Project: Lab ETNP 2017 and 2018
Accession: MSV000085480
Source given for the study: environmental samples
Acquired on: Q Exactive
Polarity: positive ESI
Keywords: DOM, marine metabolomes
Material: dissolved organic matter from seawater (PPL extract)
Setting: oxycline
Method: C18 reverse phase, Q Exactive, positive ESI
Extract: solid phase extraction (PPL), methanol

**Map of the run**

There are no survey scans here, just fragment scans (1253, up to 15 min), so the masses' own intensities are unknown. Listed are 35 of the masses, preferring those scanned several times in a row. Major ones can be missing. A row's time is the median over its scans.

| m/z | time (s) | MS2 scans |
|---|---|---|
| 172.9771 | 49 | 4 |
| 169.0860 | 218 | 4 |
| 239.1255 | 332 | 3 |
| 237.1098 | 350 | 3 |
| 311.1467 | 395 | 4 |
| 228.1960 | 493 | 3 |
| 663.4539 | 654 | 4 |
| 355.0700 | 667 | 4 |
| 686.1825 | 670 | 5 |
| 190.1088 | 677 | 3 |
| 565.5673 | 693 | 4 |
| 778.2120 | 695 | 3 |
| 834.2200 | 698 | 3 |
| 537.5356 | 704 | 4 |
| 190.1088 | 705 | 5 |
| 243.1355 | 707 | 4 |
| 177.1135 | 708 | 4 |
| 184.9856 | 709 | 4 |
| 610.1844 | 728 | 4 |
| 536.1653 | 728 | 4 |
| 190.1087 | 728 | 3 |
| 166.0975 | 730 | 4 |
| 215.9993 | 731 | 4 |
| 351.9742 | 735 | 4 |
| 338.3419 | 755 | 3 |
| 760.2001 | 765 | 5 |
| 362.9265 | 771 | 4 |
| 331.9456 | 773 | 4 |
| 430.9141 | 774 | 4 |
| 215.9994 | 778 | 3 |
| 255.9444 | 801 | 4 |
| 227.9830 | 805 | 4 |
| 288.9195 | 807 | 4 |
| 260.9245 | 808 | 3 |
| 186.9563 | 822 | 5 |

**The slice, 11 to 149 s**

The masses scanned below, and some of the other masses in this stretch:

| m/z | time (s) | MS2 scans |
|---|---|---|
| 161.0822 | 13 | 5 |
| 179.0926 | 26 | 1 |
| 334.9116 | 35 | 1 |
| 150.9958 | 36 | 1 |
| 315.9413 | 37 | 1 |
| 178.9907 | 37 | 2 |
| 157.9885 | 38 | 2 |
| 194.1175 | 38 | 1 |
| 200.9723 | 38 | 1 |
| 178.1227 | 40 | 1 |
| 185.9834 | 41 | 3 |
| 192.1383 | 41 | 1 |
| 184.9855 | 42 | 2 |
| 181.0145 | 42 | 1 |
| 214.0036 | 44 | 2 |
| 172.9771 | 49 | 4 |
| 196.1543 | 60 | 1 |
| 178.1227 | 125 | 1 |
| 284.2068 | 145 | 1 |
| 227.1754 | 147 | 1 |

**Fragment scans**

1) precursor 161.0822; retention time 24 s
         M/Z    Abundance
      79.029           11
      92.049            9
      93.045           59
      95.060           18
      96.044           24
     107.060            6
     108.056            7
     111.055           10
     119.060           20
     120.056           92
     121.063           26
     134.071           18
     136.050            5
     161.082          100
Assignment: Composition C8H9N4+; not identified further. (p = 1.00).
Peak assignments: m/z 161.082 precursor | m/z 134.071 C7H8N3+ | m/z 121.063 C6H7N3+• | m/z 120.056 C6H6N3+ | m/z 119.060 C7H7N2+ | m/z 108.056 C5H6N3+ | m/z 107.060 C6H7N2+ | m/z 95.060 C5H7N2+ | m/z 93.045 C5H5N2+ | m/z 92.049 C6H6N+ | m/z 79.029 C4H3N2+

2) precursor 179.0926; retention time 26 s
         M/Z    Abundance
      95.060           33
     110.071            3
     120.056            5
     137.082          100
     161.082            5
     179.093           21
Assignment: C8H11N4O+; most likely C8H10N4O as [M+H]+. No structure assigned. (p = 0.91).
Peak assignments: m/z 179.093 precursor | m/z 161.082 C8H9N4+ | m/z 137.082 C6H9N4+ | m/z 120.056 C6H6N3+ | m/z 95.060 C5H7N2+

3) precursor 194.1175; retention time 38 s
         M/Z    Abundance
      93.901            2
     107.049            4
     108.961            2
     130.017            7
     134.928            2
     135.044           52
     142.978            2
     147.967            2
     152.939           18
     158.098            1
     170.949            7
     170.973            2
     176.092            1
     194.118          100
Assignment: Composition C11H16NO2+; not identified further. (p = 0.94).
Peak assignments: m/z 194.118 precursor | m/z 135.044 C8H7O2+ | m/z 107.049 C7H7O+

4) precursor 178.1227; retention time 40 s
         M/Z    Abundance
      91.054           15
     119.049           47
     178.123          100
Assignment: Composition C11H16NO+; not identified further. (p = 1.00).
Chance of each structure for C11H16NO [M]+: 18% trimethyl(phenacyl)azanium, C[N+](C)(C)CC(=O)c1ccccc1 | 5% (2-formylphenyl)methyl-trimethylazanium, C[N+](C)(C)Cc1ccccc1C=O | 5% [(E)-2-(4-hydroxyphenyl)ethenyl]-trimethylazanium, C[N+](C)(C)C=Cc1ccc(O)cc1 | 72% other
Peak assignments: m/z 178.123 precursor | m/z 119.049 C8H7O+ | m/z 91.054 C7H7+

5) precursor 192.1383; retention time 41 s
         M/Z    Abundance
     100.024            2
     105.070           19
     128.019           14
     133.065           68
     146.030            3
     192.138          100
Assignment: Composition C12H18NO+; not identified further. (p = 0.91).
Peak assignments: m/z 192.138 precursor | m/z 133.065 C9H9O+ | m/z 105.070 C8H9+

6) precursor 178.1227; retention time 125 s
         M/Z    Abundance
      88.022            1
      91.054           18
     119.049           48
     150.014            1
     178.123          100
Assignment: Composition C11H16NO+; not identified further. (p = 1.00).
Chance of each structure for C11H16NO [M]+: 31% trimethyl(phenacyl)azanium, C[N+](C)(C)CC(=O)c1ccccc1 | 69% other
Peak assignments: m/z 178.123 precursor | m/z 119.049 C8H7O+ | m/z 91.054 C7H7+

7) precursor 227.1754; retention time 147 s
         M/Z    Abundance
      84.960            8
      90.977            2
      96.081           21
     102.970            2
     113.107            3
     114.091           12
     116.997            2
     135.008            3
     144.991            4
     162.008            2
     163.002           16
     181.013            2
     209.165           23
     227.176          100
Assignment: Composition C12H23N2O2+; not identified further. (p = 0.93).
Peak assignments: m/z 227.176 precursor | m/z 209.165 C12H21N2O+ | m/z 114.091 C6H12NO+ | m/z 113.107 C6H13N2+ | m/z 96.081 C6H10N+

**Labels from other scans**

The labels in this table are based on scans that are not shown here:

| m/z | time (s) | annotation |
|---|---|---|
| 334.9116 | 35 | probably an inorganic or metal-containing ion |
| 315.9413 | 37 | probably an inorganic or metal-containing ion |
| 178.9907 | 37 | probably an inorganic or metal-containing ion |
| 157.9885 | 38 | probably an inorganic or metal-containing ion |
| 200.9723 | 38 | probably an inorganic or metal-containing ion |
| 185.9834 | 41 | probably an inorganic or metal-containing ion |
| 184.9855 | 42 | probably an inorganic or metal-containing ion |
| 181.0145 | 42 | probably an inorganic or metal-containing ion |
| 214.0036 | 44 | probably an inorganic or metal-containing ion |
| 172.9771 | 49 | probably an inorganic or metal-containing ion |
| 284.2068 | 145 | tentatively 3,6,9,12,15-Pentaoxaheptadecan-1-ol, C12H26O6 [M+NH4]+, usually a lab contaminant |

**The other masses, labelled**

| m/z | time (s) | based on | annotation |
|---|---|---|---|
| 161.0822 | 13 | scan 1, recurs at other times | C8H9N4+ (perhaps background, or a peak's tail) |
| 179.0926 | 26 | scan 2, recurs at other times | probably C8H10N4O [M+H]+ (perhaps background, or a peak's tail) |
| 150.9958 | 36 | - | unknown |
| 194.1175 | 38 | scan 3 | C11H16NO2+ |
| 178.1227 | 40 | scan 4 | C11H16NO+ |
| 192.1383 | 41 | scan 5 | C12H18NO+ |
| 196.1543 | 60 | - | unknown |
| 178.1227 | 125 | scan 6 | C11H16NO+ |
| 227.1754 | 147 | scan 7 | C12H23N2O2+ |